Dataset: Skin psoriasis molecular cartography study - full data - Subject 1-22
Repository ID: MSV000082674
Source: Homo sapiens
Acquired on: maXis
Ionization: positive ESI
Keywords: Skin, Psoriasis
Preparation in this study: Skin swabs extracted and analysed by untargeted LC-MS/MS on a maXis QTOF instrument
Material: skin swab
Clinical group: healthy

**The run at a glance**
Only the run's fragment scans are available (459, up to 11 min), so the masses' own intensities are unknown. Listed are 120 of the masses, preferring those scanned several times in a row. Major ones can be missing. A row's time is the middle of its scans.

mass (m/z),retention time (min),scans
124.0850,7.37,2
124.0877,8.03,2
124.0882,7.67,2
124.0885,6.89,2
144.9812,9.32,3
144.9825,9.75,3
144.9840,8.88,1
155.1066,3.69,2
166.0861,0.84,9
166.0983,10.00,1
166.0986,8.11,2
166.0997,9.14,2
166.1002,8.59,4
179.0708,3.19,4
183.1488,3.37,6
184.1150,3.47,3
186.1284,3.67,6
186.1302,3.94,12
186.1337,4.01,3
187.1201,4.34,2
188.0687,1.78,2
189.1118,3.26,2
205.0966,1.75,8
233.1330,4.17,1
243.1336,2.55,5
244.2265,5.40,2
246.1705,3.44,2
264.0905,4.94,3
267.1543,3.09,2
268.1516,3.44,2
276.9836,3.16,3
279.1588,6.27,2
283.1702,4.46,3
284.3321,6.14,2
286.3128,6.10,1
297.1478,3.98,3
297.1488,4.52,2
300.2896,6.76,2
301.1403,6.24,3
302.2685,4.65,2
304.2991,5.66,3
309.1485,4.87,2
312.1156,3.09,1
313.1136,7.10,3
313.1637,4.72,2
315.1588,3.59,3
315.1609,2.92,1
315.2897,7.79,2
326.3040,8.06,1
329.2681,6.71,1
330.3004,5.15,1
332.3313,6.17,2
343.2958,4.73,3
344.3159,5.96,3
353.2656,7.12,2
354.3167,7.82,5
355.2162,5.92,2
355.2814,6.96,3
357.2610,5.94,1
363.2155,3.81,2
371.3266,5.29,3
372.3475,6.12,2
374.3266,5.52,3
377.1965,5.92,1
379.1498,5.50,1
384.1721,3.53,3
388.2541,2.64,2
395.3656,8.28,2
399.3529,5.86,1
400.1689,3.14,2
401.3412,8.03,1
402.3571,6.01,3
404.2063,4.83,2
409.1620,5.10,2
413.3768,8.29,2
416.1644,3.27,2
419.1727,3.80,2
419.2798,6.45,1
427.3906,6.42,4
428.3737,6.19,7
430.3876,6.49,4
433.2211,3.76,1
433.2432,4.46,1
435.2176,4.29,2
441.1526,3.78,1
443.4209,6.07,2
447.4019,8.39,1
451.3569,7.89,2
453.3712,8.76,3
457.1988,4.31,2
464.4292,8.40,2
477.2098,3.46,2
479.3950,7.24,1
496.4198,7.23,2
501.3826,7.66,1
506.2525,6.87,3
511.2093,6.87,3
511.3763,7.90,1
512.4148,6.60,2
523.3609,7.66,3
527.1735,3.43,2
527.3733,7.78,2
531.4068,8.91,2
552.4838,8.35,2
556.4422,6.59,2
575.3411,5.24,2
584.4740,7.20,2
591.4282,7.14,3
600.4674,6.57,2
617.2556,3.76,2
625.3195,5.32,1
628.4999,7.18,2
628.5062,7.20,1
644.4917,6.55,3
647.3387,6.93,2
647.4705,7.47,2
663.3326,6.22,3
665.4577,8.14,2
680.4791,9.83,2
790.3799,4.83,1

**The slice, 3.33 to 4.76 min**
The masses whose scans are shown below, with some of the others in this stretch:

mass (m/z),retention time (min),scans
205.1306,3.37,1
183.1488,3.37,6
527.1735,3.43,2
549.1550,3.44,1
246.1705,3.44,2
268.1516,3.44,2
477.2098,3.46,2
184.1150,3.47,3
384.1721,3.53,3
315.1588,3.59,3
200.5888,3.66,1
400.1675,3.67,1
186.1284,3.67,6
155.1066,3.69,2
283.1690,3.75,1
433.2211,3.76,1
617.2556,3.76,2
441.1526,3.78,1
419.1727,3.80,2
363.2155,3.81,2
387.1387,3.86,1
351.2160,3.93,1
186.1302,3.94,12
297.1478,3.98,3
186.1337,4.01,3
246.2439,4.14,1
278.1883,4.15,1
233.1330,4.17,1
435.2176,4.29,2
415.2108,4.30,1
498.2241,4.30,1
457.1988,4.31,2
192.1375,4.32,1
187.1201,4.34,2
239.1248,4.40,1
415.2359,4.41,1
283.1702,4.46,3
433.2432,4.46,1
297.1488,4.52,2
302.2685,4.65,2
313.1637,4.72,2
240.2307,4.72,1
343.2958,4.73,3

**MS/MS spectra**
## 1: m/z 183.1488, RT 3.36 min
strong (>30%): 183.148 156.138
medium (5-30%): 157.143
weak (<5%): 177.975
C10H19N2O+; most likely C10H18N2O as [M+H]+. No structure assigned. Estimated probability 0.87.
Peak assignments: 156.138 = C9H18NO+ loss of HCN; 183.148 = C10H19N2O+ precursor

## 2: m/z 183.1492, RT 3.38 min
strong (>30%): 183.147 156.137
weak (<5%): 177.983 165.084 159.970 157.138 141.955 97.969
Losses from the precursor: HCN to 156.137. Candidate ion formulas, none certain: C10H19N2O+, score 0.24.

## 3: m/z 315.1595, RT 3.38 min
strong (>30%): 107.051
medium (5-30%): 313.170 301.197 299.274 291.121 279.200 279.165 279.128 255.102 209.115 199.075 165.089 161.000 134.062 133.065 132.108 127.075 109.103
The ion is C19H23O4+. This scan alone may not settle the call.

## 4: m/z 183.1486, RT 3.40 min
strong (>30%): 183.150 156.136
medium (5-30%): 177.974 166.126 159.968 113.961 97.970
The ion is C10H19N2O+. This scan alone may not settle the call.

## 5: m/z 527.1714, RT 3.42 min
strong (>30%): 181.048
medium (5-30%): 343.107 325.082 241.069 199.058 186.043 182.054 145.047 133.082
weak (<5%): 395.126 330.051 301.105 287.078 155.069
C24H31O13+; most likely C24H30O13 as [M+H]+. No structure assigned. This scan alone may not settle the call. Estimated probability 0.89.
Chance of each structure for C24H30O13 [M+H]+: COc1cc(C(=O)OCC2OC(Oc3cc(OC)c(OC)c(OC)c3)C(O)C(O)C2O)cc(OC)c1O, p=0.10; COc1cc(OC)c(OC2OC(COC(=O)c3cc(OC)c(O)c(OC)c3)C(O)C(O)C2O)c(OC)c1 (in silico), p=0.09; other, p=0.81
Peak assignments: 181.048 = C9H9O4+; 241.069 = C11H13O6+; 287.078 = C12H15O8+; 301.105 = C17H17O5+

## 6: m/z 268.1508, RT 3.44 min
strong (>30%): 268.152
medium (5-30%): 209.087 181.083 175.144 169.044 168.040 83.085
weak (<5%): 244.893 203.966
Ion formula probably C12H23NNaO4+. Another ion of the same compound would help confirm this.

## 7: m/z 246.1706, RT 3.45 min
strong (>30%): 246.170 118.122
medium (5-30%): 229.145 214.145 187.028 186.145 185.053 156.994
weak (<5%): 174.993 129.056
Ion formula probably C12H24NO4+. Estimated probability 0.83.
Peak assignments: 118.122 = C6H16NO+; 214.145 = C11H20NO3+ loss of CH4O; 229.145 = C12H21O4+ loss of NH3; 246.170 = C12H24NO4+ precursor

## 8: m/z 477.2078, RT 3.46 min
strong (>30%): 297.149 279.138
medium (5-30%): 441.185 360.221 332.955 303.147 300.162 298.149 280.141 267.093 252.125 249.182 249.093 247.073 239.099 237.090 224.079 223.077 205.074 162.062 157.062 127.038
The ion is C25H33O9+. This scan alone may not settle the call. Estimated probability 0.92.
Peak assignments: 127.038 = C6H7O3+; 237.090 = C16H13O2+; 249.093 = C17H13O2+; 279.138 = C19H19O2+; 297.149 = C19H21O3+

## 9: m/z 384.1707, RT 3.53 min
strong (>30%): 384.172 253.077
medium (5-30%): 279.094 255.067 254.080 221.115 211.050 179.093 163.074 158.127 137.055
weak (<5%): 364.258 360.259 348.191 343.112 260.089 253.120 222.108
[M+H]+ of C21H22FN3O3; best candidate, uncertain: Amb-fubinaca, COC(=O)C(NC(=O)c1nn(Cc2ccc(F)cc2)c2ccccc12)C(C)C. Estimated probability 0.55.
Chance of each structure for C21H22FN3O3 [M+H]+: Amb-fubinaca, COC(=O)C(NC(=O)c1nn(Cc2ccc(F)cc2)c2ccccc12)C(C)C, p=0.55; other, p=0.45
Peak assignments: 163.074 = C10H11O2+; 260.089 = C18H11FN+; 279.094 = C17H12FN2O+; 384.172 = C21H23FN3O3+ precursor

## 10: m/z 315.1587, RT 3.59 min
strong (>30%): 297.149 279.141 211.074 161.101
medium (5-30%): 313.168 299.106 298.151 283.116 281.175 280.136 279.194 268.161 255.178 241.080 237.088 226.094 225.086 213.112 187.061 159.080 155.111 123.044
Ion formula probably C19H23O4+.

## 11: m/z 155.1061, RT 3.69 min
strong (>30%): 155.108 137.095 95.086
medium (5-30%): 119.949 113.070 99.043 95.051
The ion is C9H15O2+. This scan alone may not settle the call.

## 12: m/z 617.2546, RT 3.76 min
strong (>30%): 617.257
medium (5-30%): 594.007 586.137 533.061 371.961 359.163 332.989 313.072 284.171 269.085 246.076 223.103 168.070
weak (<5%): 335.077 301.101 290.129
Ion formula probably C30H42NaO12+. This scan alone may not settle the call.

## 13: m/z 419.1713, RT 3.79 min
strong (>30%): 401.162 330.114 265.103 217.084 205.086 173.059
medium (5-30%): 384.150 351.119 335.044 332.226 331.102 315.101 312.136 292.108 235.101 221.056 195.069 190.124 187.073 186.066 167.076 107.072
[M+H]+ of C22H26O8; best candidate, uncertain: syringaresinol, COc1cc(C2OCC3C(c4cc(OC)c(O)c(OC)c4)OCC23)cc(OC)c1O. This scan alone may not settle the call. Estimated probability 0.54.
Chance of each structure for C22H26O8 [M+H]+: syringaresinol, COc1cc(C2OCC3C(c4cc(OC)c(O)c(OC)c4)OCC23)cc(OC)c1O, p=0.54; other, p=0.46
Peak assignments: 173.059 = C11H9O2+; 205.086 = C12H13O3+; 217.084 = C13H13O3+; 292.108 = C19H16O3+•; 312.136 = C19H20O4+•; 315.101 = C21H15O3+; 401.162 = C22H25O7+ loss of H2O

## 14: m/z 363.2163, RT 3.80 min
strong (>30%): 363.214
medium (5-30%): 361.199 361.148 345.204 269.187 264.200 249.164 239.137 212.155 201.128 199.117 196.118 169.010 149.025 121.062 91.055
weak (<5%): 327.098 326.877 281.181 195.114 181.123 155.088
The ion is C21H31O5+. This scan alone may not settle the call.

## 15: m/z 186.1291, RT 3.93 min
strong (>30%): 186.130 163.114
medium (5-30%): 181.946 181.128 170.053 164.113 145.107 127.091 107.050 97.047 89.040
Low-mass fragments fit 89.040 C7H5+.

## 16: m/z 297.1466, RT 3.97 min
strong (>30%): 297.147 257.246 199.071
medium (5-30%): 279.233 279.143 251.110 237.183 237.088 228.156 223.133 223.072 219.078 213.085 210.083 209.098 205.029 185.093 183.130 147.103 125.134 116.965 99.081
The ion is C19H21O3+. This scan alone may not settle the call. Much of the strong signal is not assigned to this ion.

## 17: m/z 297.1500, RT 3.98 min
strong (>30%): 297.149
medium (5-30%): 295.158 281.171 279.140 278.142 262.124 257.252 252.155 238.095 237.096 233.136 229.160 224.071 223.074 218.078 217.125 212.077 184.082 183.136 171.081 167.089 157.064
The ion is C19H21O3+. This scan alone may not settle the call.

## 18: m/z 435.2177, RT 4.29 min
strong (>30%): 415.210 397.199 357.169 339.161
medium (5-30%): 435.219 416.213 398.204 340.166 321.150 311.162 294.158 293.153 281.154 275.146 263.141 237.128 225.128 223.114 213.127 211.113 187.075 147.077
Likely Triamcinolone acetonide, CC1(C)OC2CC3C4CCC5=CC(=O)C=CC5(C)C4(F)C(O)CC3(C)C2(C(=O)CO)O1 (C24H31FO6, [M+H]+). Estimated probability 0.71. Class: Steroids and steroid derivatives.
Chance of each structure for C24H31FO6 [M+H]+: Triamcinolone acetonide, CC1(C)OC2CC3C4CCC5=CC(=O)C=CC5(C)C4(F)C(O)CC3(C)C2(C(=O)CO)O1, p=0.71; other, p=0.29
Peak assignments: 187.075 = C12H11O2+; 293.153 = C17H22FO3+; 311.162 = C20H23O3+; 415.210 = C24H31O6+ loss of HF; 435.219 = C24H32FO6+ precursor

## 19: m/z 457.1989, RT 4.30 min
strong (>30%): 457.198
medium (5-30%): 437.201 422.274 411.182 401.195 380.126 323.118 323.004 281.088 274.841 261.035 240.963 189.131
Elutes with scan 18, and the two masses fit one molecule, C24H31FO6, as [M+H]+ there and [M+Na]+ here. The ion is then C24H31FNaO6+.

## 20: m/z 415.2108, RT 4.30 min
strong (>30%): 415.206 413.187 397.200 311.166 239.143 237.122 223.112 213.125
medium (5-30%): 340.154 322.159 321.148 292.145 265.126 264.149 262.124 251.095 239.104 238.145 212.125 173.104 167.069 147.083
Losses from the precursor: H2O to 397.200.

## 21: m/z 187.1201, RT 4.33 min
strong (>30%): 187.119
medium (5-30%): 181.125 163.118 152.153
Ion formula probably C10H16N2Na+. Another ion of the same compound would help confirm this.

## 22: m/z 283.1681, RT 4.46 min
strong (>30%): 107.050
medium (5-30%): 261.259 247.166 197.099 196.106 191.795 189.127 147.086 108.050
Candidate ion formulas, none certain: C19H23O2+, score 0.40.

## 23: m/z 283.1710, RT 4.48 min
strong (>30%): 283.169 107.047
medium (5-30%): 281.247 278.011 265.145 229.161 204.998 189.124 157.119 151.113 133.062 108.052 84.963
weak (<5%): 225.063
The ion is C19H23O2+. This scan alone may not settle the call. Much of the strong signal is not assigned to this ion.

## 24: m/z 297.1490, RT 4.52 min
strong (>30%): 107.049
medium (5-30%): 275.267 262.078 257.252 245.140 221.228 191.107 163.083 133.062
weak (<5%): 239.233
C19H21O3+; most likely C19H20O3 as [M+H]+. No structure assigned. Estimated probability 0.83.
Chance of each structure for C19H20O3 [M+H]+: Platyphyllenone, O=C(C=CCCc1ccc(O)cc1)CCc1ccc(O)cc1, p=0.17; other, p=0.83
Peak assignments: 107.049 = C7H7O+; 191.107 = C12H15O2+

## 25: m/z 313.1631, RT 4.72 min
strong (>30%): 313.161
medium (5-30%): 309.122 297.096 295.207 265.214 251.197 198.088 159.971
Ion formula probably C14H26NaO6+. Another ion of the same compound would help confirm this.

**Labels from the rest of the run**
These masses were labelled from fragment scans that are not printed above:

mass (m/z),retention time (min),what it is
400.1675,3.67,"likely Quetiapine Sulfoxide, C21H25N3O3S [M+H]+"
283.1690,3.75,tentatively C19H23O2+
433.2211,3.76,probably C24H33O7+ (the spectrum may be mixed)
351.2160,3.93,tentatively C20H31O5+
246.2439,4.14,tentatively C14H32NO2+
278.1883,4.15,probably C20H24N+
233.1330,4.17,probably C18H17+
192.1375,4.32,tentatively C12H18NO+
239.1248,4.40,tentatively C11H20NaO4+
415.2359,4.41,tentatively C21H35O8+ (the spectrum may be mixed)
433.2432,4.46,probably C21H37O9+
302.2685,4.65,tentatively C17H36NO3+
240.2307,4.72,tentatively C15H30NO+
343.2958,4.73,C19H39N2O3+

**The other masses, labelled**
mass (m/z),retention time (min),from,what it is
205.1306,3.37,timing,probably [M+Na]+ of the molecule that gives 183.1488 (C10H18N2O)
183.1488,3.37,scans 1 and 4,probably C10H18N2O [M+H]+
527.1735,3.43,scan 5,probably C24H30O13 [M+H]+
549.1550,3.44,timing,probably [M+Na]+ of the molecule that gives 527.1735 (C24H30O13)
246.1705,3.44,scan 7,tentatively C12H24NO4+
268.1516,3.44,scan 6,tentatively C12H23NNaO4+
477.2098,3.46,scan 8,probably C25H33O9+
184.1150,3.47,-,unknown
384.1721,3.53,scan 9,"tentatively Amb-fubinaca, C21H22FN3O3 [M+H]+"
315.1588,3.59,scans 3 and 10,probably C19H23O4+
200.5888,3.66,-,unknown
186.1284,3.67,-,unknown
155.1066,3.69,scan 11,probably C9H15O2+
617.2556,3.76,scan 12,tentatively C30H42NaO12+
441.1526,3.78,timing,probably [M+Na]+ of the molecule that gives 419.1727 (tentatively syringaresinol)
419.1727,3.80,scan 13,"tentatively syringaresinol, C22H26O8 [M+H]+"
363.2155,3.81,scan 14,probably C21H31O5+
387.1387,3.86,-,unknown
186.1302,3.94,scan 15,unknown
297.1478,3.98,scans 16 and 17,probably C19H21O3+ (the spectrum may be mixed)
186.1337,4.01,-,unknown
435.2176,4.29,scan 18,"likely Triamcinolone acetonide, C24H31FO6 [M+H]+"
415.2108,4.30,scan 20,unknown
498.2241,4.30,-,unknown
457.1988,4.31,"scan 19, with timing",probably [M+Na]+ of the molecule that gives 435.2176 (likely Triamcinolone acetonide)
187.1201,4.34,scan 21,tentatively C10H16N2Na+
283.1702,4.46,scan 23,probably C19H23O2+ (the spectrum may be mixed)
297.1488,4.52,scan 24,probably C19H20O3 [M+H]+
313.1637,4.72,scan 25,tentatively C14H26NaO6+

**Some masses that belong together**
- At 3.37 min, 2 masses probably come from one molecule, C10H18N2O: 183.1488 [M+H]+ and 205.1306 [M+Na]+.
- At 3.43 min, 2 masses probably come from one molecule, C24H30O13: 527.1735 [M+H]+ and 549.1550 [M+Na]+.
- At 3.80 min, 2 masses probably come from one molecule, tentatively syringaresinol (C22H26O8): 419.1727 [M+H]+ and 441.1526 [M+Na]+.
- At 4.29 min, 2 masses probably come from one molecule, likely Triamcinolone acetonide (C24H31FO6): 435.2176 [M+H]+ and 457.1988 [M+Na]+.